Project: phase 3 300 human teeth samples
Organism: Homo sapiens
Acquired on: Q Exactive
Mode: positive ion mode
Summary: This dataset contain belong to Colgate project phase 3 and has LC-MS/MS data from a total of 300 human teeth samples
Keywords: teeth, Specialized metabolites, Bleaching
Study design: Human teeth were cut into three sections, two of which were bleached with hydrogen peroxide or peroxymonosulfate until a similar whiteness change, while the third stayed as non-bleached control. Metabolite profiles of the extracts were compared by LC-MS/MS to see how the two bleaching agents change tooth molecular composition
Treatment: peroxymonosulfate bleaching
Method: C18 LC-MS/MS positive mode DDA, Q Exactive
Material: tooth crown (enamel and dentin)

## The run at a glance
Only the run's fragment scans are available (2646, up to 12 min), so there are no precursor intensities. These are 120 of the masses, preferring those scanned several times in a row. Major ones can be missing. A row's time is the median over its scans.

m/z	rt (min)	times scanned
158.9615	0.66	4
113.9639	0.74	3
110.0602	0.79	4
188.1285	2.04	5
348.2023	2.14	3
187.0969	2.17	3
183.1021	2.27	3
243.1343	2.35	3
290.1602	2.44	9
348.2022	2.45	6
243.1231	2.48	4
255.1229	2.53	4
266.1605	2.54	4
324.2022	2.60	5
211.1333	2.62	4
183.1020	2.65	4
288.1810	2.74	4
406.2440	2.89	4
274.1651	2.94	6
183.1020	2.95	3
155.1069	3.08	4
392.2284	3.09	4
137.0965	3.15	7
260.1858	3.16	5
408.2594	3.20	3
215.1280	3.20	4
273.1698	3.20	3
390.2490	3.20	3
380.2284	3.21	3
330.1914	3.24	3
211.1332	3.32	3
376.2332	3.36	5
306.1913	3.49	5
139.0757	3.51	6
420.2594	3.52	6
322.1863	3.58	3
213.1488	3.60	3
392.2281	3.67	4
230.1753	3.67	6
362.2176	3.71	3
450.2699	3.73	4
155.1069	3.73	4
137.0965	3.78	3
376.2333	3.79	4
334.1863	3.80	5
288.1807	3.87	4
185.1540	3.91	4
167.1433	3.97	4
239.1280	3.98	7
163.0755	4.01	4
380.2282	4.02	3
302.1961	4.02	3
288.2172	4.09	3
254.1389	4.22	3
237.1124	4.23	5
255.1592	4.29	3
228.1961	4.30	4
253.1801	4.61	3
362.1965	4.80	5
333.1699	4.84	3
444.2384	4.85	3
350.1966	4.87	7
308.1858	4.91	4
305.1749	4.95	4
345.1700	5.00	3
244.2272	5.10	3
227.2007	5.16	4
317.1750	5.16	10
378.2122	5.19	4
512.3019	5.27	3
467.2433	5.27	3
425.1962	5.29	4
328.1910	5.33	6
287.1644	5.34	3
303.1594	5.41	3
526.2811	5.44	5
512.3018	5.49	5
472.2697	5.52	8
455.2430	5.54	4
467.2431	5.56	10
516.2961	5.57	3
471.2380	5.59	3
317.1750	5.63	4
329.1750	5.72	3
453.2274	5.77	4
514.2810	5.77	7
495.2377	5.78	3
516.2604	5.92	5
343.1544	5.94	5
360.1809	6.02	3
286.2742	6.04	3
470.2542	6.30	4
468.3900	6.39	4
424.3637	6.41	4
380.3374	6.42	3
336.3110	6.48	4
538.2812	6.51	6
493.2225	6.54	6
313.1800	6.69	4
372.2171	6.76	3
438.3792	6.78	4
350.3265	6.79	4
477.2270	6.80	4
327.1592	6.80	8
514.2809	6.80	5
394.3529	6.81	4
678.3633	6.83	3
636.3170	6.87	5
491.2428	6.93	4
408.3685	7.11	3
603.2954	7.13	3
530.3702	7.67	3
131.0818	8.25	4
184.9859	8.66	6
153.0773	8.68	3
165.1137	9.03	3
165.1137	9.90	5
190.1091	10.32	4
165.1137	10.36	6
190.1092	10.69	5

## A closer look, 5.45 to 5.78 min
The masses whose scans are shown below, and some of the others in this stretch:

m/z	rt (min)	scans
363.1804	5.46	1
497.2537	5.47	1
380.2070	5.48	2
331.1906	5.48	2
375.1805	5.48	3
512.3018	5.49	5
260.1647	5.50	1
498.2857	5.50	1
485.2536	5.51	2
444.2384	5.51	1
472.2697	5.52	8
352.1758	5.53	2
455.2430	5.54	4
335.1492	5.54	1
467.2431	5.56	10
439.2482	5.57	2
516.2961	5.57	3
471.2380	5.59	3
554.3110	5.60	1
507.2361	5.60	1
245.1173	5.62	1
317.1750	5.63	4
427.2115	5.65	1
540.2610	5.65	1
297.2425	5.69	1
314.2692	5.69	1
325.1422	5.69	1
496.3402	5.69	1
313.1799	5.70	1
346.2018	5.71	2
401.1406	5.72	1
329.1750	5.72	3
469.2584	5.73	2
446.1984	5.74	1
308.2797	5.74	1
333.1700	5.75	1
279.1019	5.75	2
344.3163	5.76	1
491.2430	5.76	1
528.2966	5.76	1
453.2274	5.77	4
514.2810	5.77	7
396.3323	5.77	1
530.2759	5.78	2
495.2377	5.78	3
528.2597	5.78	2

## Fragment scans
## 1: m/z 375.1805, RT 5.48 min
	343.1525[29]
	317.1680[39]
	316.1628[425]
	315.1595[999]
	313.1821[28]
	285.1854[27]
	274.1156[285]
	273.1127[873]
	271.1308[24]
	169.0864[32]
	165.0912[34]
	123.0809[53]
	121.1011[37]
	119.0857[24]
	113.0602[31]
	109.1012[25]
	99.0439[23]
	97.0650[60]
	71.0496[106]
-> Likely formula C21H26O6 ([M+H]+, ion C21H27O6+). Estimated probability 0.97.
Peak assignments: 71.0496 C4H7O+ | 97.0650 C6H9O+ | 273.1127 C16H17O4+ (C5H10O2 lost) | 315.1595 C19H23O4+ (C2H4O2 lost)

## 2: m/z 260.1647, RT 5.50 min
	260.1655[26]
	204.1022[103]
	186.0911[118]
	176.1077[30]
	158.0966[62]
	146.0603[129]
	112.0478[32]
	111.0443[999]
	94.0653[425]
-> Likely formula C16H21NO2 ([M+H]+, ion C16H22NO2+). Estimated probability 0.88. Likely class: Benzene and substituted derivatives.
Peak assignments: 94.0653 C6H8N+ (C10H14O2 lost) | 111.0443 C6H7O2+ (C10H15N lost) | 146.0603 C9H8NO+ (C7H14O lost) | 158.0966 C11H12N+ (C5H10O2 lost) | 186.0911 C12H12NO+ (C4H10O lost) | 204.1022 C12H14NO2+ (C4H8 lost) | 260.1655 precursor

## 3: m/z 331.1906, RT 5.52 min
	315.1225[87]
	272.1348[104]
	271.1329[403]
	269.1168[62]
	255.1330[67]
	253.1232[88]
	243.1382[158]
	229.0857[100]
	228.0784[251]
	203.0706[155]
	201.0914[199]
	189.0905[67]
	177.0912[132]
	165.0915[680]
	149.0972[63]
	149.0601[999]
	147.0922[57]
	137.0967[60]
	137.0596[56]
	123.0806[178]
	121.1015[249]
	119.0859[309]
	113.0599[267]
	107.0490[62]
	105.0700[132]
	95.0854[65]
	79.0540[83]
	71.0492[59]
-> Ion formula C20H27O4+; adduct and structure open. Estimated probability 1.00.
Peak assignments: 71.0492 C4H7O+ | 79.0540 C6H7+ | 95.0854 C7H11+ | 105.0700 C8H9+ | 107.0490 C7H7O+ | 113.0599 C6H9O2+ | 119.0859 C9H11+ | 121.1015 C9H13+ | 137.0596 C8H9O2+ (C12H18O2 lost) | 137.0967 C9H13O+ (C11H14O3 lost) | 149.0601 C9H9O2+ (C11H18O2 lost) | 149.0972 C10H13O+ (C10H14O3 lost) | 165.0915 C10H13O2+ (C10H14O2 lost) | 177.0912 C11H13O2+ (C9H14O2 lost) | 189.0905 C12H13O2+ (C8H14O2 lost) | 201.0914 C13H13O2+ (C7H14O2 lost) | 203.0706 C12H11O3+ (C8H16O lost) | 228.0784 C14H12O3+• | 229.0857 C14H13O3+ (C6H14O lost) | 243.1382 C16H19O2+ (C4H8O2 lost) | 253.1232 C17H17O2+ | 271.1329 C17H19O3+ (C3H8O lost)

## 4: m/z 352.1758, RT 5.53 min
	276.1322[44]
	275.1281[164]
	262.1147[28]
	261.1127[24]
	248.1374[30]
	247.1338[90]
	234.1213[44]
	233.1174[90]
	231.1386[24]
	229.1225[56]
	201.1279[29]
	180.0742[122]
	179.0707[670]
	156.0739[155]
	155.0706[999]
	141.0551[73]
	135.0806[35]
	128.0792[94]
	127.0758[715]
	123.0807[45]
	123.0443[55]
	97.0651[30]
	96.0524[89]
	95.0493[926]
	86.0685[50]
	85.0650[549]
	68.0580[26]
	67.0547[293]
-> Likely formula C18H22O6 ([M+NH4]+, ion C18H26NO6+). Estimated probability 0.97.
Peak assignments: 67.0547 C5H7+ | 85.0650 C5H9O+ | 95.0493 C6H7O+ | 123.0443 C7H7O2+ | 127.0758 C7H11O2+ | 141.0551 C7H9O3+ | 155.0706 C8H11O3+ (C10H15NO3 lost) | 179.0707 C10H11O3+ (C8H15NO3 lost) | 229.1225 C15H17O2+ (C3H9NO4 lost) | 233.1174 C14H17O3+ (C4H9NO3 lost) | 247.1338 C15H19O3+ (C3H7NO3 lost) | 275.1281 C16H19O4+ (C2H7NO2 lost)

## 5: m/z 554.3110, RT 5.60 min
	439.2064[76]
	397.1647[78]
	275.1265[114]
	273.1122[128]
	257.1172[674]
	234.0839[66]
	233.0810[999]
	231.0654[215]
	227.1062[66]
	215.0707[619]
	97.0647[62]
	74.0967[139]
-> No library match. No confident formula. Low-mass fragments fit 97.0647 C6H9O+, 74.0967 C4H12N+.

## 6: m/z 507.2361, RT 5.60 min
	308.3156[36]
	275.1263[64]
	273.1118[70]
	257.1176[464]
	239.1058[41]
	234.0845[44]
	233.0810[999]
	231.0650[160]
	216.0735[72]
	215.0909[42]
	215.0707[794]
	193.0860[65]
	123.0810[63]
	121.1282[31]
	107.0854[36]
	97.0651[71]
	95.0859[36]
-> Ion formula probably C28H36NaO7+. Another ion of the same compound would help confirm this. Estimated probability 0.70.
Peak assignments: 97.0651 C6H9O+ | 193.0860 C11H13O3+ | 215.0707 C13H11O3+ | 231.0650 C13H11O4+ | 233.0810 C13H13O4+ | 239.1058 C14H16NaO2+ | 257.1176 C16H17O3+ | 273.1118 C16H17O4+ | 275.1263 C14H20NaO4+

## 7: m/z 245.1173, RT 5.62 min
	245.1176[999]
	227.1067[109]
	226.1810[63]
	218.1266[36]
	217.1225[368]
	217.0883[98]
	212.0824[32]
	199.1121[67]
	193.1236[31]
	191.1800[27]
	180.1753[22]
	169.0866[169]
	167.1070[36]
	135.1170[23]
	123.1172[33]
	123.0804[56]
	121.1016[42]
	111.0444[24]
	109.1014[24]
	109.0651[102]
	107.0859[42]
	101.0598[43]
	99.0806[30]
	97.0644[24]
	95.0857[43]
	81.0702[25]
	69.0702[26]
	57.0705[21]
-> Ion formula C15H17O3+; adduct and structure open. Estimated probability 1.00.
Peak assignments: 57.0705 C4H9+ (C11H8O3 lost) | 69.0702 C5H9+ (C10H8O3 lost) | 81.0702 C6H9+ (C9H8O3 lost) | 95.0857 C7H11+ (C8H6O3 lost) | 97.0644 C6H9O+ (C9H8O2 lost) | 99.0806 C6H11O+ (C9H6O2 lost) | 101.0598 C5H9O2+ (C10H8O lost) | 107.0859 C8H11+ (C7H6O3 lost) | 109.0651 C7H9O+ (C8H8O2 lost) | 109.1014 C8H13+ (C7H4O3 lost) | 111.0444 C6H7O2+ (C9H10O lost) | 121.1016 C9H13+ (C6H4O3 lost) | 169.0866 C9H13O3+ (C6H4 lost) | 199.1121 C14H15O+ (CH2O2 lost) | 217.1225 C14H17O2+ (CO lost) | 227.1067 C15H15O2+ (H2O lost) | 245.1176 precursor

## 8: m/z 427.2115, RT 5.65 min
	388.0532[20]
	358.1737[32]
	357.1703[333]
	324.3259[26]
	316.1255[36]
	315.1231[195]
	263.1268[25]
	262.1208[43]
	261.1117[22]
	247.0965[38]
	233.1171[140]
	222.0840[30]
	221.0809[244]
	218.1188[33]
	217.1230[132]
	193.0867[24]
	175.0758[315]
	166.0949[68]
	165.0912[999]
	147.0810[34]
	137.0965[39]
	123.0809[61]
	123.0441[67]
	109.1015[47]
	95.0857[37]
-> Ion formula probably C25H31O6+. Another ion of the same compound would help confirm this. Estimated probability 0.61.
Peak assignments: 109.1015 C8H13+ | 123.0441 C7H7O2+ | 165.0912 C10H13O2+ | 175.0758 C11H11O2+ | 217.1230 C14H17O2+ | 221.0809 C12H13O4+ | 233.1171 C14H17O3+ (C11H14O3 lost) | 315.1231 C18H19O5+ (C7H12O lost) | 357.1703 C21H25O5+ (C4H6O lost)

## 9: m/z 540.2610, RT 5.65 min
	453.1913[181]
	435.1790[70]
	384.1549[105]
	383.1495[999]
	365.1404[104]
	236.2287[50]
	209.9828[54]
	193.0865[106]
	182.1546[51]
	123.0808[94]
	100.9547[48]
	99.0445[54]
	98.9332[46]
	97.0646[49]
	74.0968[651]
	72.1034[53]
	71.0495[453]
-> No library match. No confident formula. Low-mass fragments fit 99.0445 C5H7O2+, 74.0968 C4H12N+, 71.0495 C4H7O+.

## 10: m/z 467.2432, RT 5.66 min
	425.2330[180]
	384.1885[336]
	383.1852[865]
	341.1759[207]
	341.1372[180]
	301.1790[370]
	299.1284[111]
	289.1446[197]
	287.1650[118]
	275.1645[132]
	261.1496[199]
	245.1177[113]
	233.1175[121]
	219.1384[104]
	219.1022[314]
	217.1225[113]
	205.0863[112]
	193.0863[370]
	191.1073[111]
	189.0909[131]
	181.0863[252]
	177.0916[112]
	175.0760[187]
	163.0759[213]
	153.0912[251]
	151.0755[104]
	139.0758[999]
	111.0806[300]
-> Ion formula probably C28H35O6+. Estimated probability 0.56.
Peak assignments: 111.0806 C7H11O+ | 139.0758 C8H11O2+ | 151.0755 C9H11O2+ | 153.0912 C9H13O2+ | 163.0759 C10H11O2+ | 175.0760 C11H11O2+ | 177.0916 C11H13O2+ | 181.0863 C10H13O3+ | 189.0909 C12H13O2+ | 191.1073 C12H15O2+ | 193.0863 C11H13O3+ | 205.0863 C12H13O3+ | 217.1225 C14H17O2+ | 219.1022 C13H15O3+ | 219.1384 C14H19O2+ | 233.1175 C14H17O3+ | 245.1177 C15H17O3+ | 261.1496 C16H21O3+ | 275.1645 C17H23O3+ (C11H12O3 lost) | 287.1650 C18H23O3+ (C10H12O3 lost) | 289.1446 C17H21O4+ (C11H14O2 lost) | 299.1284 C18H19O4+ (C10H16O2 lost) | 341.1759 C21H25O4+ (C7H10O2 lost) | 383.1852 C23H27O5+ (C5H8O lost) | 425.2330 C26H33O5+ (C2H2O lost)

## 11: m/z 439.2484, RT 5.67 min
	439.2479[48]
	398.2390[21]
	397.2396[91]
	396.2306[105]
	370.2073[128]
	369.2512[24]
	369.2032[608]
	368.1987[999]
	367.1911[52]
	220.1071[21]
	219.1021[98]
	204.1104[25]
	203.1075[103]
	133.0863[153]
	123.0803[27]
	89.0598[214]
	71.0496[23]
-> Ion formula probably C27H35O5+. A better scan would help confirm this. Estimated probability 0.78.
Peak assignments: 203.1075 C13H15O2+ | 219.1021 C13H15O3+ | 367.1911 C23H27O4+ (C4H8O lost) | 368.1987 C23H28O4+• | 396.2306 C25H32O4+• | 397.2396 C25H33O4+ (C2H2O lost) | 439.2479 precursor

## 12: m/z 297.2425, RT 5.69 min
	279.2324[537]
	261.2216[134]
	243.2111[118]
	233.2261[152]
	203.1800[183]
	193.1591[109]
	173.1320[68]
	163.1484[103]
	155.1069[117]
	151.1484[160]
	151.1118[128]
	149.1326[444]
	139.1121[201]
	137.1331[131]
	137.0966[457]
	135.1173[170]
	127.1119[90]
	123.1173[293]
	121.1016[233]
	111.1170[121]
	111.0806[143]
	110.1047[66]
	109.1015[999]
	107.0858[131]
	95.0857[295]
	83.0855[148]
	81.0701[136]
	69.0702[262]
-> Ion formula C18H33O3+; adduct and structure open. Estimated probability 1.00.
Peak assignments: 69.0702 C5H9+ | 81.0701 C6H9+ | 83.0855 C6H11+ | 95.0857 C7H11+ | 107.0858 C8H11+ (C10H22O3 lost) | 109.1015 C8H13+ (C10H20O3 lost) | 111.0806 C7H11O+ (C11H22O2 lost) | 111.1170 C8H15+ (C10H18O3 lost) | 121.1016 C9H13+ (C9H20O3 lost) | 123.1173 C9H15+ (C9H18O3 lost) | 127.1119 C8H15O+ (C10H18O2 lost) | 135.1173 C10H15+ (C8H18O3 lost) | 137.0966 C9H13O+ (C9H20O2 lost) | 137.1331 C10H17+ (C8H16O3 lost) | 139.1121 C9H15O+ (C9H18O2 lost) | 149.1326 C11H17+ (C7H16O3 lost) | 151.1118 C10H15O+ (C8H18O2 lost) | 151.1484 C11H19+ (C7H14O3 lost) | 155.1069 C9H15O2+ (C9H18O lost) | 163.1484 C12H19+ (C6H14O3 lost) | 193.1591 C13H21O+ (C5H12O2 lost) | 203.1800 C15H23+ | 233.2261 C17H29+ (CH2O2 + H2O lost) | 243.2111 C18H27+ (3 H2O lost) | 261.2216 C18H29O+ (2 H2O lost) | 279.2324 C18H31O2+ (H2O lost)

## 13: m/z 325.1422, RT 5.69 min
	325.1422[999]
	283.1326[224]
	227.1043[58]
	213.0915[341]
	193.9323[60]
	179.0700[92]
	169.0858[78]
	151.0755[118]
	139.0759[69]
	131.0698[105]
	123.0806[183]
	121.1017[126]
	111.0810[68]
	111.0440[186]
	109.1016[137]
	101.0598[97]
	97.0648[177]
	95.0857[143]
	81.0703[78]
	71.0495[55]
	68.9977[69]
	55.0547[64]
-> Ion formula probably C18H22NaO4+. Another ion of the same compound would help confirm this. Estimated probability 0.88.
Peak assignments: 55.0547 C4H7+ | 68.9977 C3HO2+ | 71.0495 C4H7O+ | 81.0703 C6H9+ | 95.0857 C7H11+ | 97.0648 C6H9O+ | 101.0598 C5H9O2+ | 109.1016 C8H13+ | 111.0440 C6H7O2+ | 111.0810 C7H11O+ | 121.1017 C9H13+ | 131.0698 C6H11O3+ (C12H11NaO lost) | 139.0759 C8H11O2+ (C10H11NaO2 lost) | 151.0755 C9H11O2+ (C9H11NaO2 lost) | 169.0858 C9H13O3+ (C9H9NaO lost) | 179.0700 C10H11O3+ (C8H11NaO lost) | 213.0915 C14H13O2+ (C4H9NaO2 lost) | 227.1043 C13H16NaO2+ (C5H6O2 lost) | 283.1326 C18H19O3+ | 325.1422 precursor

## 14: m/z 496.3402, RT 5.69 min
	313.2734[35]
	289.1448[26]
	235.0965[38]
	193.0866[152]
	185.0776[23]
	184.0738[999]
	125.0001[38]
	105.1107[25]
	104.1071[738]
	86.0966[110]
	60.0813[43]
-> Lipid: LPC 16:0 (C24H50NO7P, [M+H]+).
Peak assignments: 60.0813 C3H10N+ | 86.0966 C5H12N+ | 104.1071 C5H14NO+ | 184.0738 C5H15NO4P+ | 193.0866 C11H13O3+

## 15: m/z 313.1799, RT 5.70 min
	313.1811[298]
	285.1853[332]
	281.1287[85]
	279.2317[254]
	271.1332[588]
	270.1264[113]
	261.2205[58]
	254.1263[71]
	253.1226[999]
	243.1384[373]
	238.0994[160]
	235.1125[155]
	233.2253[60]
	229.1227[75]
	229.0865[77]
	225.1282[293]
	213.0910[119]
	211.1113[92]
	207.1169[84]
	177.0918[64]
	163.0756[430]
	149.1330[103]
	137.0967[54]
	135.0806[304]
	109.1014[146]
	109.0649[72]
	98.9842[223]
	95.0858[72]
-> Ion formula C20H25O3+; adduct and structure open. Estimated probability 0.99.
Peak assignments: 95.0858 C7H11+ | 109.0649 C7H9O+ | 109.1014 C8H13+ | 135.0806 C9H11O+ (C11H14O2 lost) | 137.0967 C9H13O+ (C11H12O2 lost) | 149.1330 C11H17+ (C9H8O3 lost) | 163.0756 C10H11O2+ (C10H14O lost) | 177.0918 C11H13O2+ (C9H12O lost) | 207.1169 C16H15+ (C4H10O3 lost) | 211.1113 C15H15O+ (C5H10O2 lost) | 213.0910 C14H13O2+ (C6H12O lost) | 225.1282 C16H17O+ (C4H8O2 lost) | 229.0865 C14H13O3+ (C6H12 lost) | 229.1227 C15H17O2+ (C5H8O lost) | 235.1125 C17H15O+ | 238.0994 C16H14O2+• | 243.1384 C16H19O2+ (C4H6O lost) | 253.1226 C17H17O2+ (C3H8O lost) | 270.1264 C17H18O3+• | 271.1332 C17H19O3+ (C3H6 lost) | 285.1853 C19H25O2+ (CO lost) | 313.1811 precursor

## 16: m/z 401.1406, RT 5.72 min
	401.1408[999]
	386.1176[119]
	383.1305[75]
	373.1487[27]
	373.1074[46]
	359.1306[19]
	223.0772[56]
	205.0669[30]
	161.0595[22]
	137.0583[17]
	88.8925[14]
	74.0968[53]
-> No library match. No confident formula. Neutral losses: H2O to 383.1305, C2H2O to 359.1306. Low-mass fragments fit 74.0968 C4H12N+.

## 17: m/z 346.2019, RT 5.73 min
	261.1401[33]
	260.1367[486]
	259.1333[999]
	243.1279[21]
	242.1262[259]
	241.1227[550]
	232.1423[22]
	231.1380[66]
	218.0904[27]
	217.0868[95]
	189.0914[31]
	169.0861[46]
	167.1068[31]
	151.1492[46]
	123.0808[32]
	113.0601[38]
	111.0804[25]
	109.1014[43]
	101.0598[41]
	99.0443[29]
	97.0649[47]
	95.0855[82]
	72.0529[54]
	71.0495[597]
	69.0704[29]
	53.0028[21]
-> Ion formula probably C20H28NO4+. Estimated probability 0.62.
Peak assignments: 71.0495 C4H7O+ | 95.0855 C7H11+ | 97.0649 C6H9O+ | 101.0598 C5H9O2+ | 109.1014 C8H13+ | 151.1492 C11H19+ (C9H9NO4 lost) | 169.0861 C9H13O3+ (C11H15NO lost) | 217.0868 C13H13O3+ (C7H15NO lost) | 231.1380 C15H19O2+ (C5H9NO2 lost) | 241.1227 C16H17O2+ (C4H11NO2 lost) | 259.1333 C16H19O3+ (C4H9NO lost)
Chance of each structure for C20H24O4 [M+NH4]+: (4-butanoyloxy-2,3-dimethylnaphthalen-1-yl) butanoate, CCCC(=O)Oc1c(C)c(C)c(OC(=O)CCC)c2ccccc12: 0.07 | Cc1c(C)c(OC(=O)C(C)C)c2ccccc2c1OC(=O)C(C)C: 0.06 | CCc1cc(OC(=O)C(C)C)c2ccccc2c1OC(=O)C(C)C: 0.03 | something else: 0.84

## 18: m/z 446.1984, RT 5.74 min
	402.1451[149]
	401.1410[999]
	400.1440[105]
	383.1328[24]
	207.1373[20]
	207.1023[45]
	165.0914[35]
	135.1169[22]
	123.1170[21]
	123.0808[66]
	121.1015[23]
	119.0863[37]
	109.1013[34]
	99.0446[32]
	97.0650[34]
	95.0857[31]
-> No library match. No confident formula. Neutral losses: C2H7N to 401.1410.

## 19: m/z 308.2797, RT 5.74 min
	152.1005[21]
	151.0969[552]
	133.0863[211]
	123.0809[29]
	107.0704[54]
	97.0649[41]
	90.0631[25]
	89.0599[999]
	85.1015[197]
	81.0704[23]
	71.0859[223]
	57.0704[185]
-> Likely formula C16H34O4 ([M+NH4]+, ion C16H38NO4+). Estimated probability 0.97. Likely class: Organooxygen compounds.
Peak assignments: 57.0704 C4H9+ | 71.0859 C5H11+ | 85.1015 C6H13+ | 97.0649 C6H9O+ | 107.0704 C4H11O3+ | 151.0969 C6H15O4+ (C10H23N lost)
Chance of each structure for C16H34O4 [M+NH4]+: 2-[2-(2-decoxyethoxy)ethoxy]ethanol, CCCCCCCCCCOCCOCCOCCO: 0.49 | 2-[2-[2-(8-methylnonoxy)ethoxy]ethoxy]ethanol, CC(C)CCCCCCCOCCOCCOCCO: 0.14 | 2-[2-[2-(3-methylnonoxy)ethoxy]ethoxy]ethanol, CCCCCCC(C)CCOCCOCCOCCO: 0.06 | 2-[2-[2-(7-methylnonoxy)ethoxy]ethoxy]ethanol, CCC(C)CCCCCCOCCOCCOCCO: 0.04 | something else: 0.27

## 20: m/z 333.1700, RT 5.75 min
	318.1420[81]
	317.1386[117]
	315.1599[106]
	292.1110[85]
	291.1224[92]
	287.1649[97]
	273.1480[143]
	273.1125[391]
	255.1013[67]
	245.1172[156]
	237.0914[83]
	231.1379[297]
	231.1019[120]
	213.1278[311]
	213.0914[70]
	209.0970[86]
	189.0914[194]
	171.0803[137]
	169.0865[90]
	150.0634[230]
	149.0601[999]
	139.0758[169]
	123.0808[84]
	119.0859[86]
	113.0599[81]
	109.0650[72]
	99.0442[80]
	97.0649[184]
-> Ion formula C19H25O5+; adduct and structure open. Estimated probability 0.99.
Peak assignments: 97.0649 C6H9O+ | 99.0442 C5H7O2+ | 109.0650 C7H9O+ | 113.0599 C6H9O2+ | 119.0859 C9H11+ | 139.0758 C8H11O2+ (C11H14O3 lost) | 149.0601 C9H9O2+ (C10H16O3 lost) | 169.0865 C9H13O3+ (C10H12O2 lost) | 171.0803 C12H11O+ (C7H14O4 lost) | 189.0914 C12H13O2+ (C7H12O3 lost) | 213.0914 C14H13O2+ (C5H12O3 lost) | 213.1278 C15H17O+ (C4H8O4 lost) | 231.1019 C14H15O3+ (C5H10O2 lost) | 231.1379 C15H19O2+ (C4H6O3 lost) | 237.0914 C16H13O2+ | 245.1172 C15H17O3+ (C4H8O2 lost) | 255.1013 C16H15O3+ | 273.1125 C16H17O4+ (C3H8O lost) | 287.1649 C18H23O3+ (CH2O2 lost) | 291.1224 C16H19O5+ (C3H6 lost) | 315.1599 C19H23O4+ (H2O lost) | 317.1386 C18H21O5+ (CH4 lost)

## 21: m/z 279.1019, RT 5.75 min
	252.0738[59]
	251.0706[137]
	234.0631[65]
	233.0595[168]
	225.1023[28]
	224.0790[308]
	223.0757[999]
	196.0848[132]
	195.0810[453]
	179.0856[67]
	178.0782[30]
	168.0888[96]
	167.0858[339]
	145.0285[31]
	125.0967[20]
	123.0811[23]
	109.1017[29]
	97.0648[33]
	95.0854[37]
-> Likely formula C18H14O3 ([M+H]+, ion C18H15O3+). Estimated probability 0.95.
Peak assignments: 167.0858 C13H11+ (C5H4O3 lost) | 179.0856 C14H11+ (C4H4O3 lost) | 195.0810 C14H11O+ (C4H4O2 lost) | 223.0757 C15H11O2+ (C3H4O lost) | 233.0595 C16H9O2+ (C2H6O lost) | 251.0706 C16H11O3+ (C2H4 lost)
Chance of each structure for C18H14O3 [M+H]+: 2-ethoxy-3-phenylnaphthalene-1,4-dione, CCOC1=C(c2ccccc2)C(=O)c2ccccc2C1=O: 0.34 | 2-ethoxy-6-phenylnaphthalene-1,4-dione, CCOC1=CC(=O)c2cc(-c3ccccc3)ccc2C1=O: 0.12 | 2-(4-ethoxyphenyl)naphthalene-1,4-dione, CCOc1ccc(C2=CC(=O)c3ccccc3C2=O)cc1: 0.05 | 2-ethoxy-5-phenylnaphthalene-1,4-dione, CCOC1=CC(=O)c2c(cccc2-c2ccccc2)C1=O: 0.03 | something else: 0.46

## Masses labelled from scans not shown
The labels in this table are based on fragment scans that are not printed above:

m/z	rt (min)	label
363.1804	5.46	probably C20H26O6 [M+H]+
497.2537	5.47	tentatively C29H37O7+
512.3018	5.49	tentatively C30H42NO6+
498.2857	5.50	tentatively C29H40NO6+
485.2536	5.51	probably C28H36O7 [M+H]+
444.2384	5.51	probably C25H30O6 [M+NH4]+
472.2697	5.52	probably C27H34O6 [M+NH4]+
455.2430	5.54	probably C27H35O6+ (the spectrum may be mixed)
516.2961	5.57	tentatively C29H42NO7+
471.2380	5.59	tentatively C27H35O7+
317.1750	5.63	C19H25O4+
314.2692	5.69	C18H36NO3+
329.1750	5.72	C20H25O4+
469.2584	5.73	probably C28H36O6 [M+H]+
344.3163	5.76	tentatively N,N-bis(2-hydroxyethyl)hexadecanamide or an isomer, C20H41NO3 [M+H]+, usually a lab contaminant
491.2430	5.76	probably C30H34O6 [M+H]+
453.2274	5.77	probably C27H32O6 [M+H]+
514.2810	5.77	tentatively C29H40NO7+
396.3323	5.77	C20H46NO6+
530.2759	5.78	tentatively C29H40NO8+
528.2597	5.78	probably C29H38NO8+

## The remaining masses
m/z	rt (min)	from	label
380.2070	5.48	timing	probably [M+NH4]+ of the molecule that gives 363.1804 (C20H26O6)
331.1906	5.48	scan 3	C20H27O4+
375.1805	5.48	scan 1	probably C21H26O6 [M+H]+
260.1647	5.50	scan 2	probably C16H21NO2 [M+H]+
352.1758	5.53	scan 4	probably C18H22O6 [M+NH4]+
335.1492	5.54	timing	probably [M+H]+ of the molecule that gives 352.1758 (C18H22O6)
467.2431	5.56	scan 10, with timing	probably [M+H-H2O]+ of the molecule that gives 485.2536 (C28H36O7)
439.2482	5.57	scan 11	tentatively C27H35O5+
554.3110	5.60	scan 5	unknown
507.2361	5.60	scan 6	tentatively C28H36NaO7+
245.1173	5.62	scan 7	C15H17O3+
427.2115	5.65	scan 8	tentatively C25H31O6+
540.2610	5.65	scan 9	unknown
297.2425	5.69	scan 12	C18H33O3+
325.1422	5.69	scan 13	tentatively C18H22NaO4+
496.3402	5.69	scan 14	LPC 16:0, C24H50NO7P [M+H]+
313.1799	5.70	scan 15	C20H25O3+
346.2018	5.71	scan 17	tentatively C20H28NO4+
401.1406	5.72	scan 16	unknown
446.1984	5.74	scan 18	unknown
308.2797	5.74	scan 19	probably C16H34O4 [M+NH4]+
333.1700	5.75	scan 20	C19H25O5+
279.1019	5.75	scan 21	probably C18H14O3 [M+H]+
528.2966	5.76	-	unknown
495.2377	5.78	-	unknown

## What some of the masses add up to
- At 5.46 min, 2 masses probably come from one molecule, C20H26O6: 363.1804 [M+H]+ and 380.2070 [M+NH4]+.
- At 5.51 min, 2 masses probably come from one molecule, C28H36O7: 485.2536 [M+H]+ and 467.2431 [M+H-H2O]+.
- At 5.53 min, 2 masses probably come from one molecule, C18H22O6: 352.1758 [M+NH4]+ and 335.1492 [M+H]+.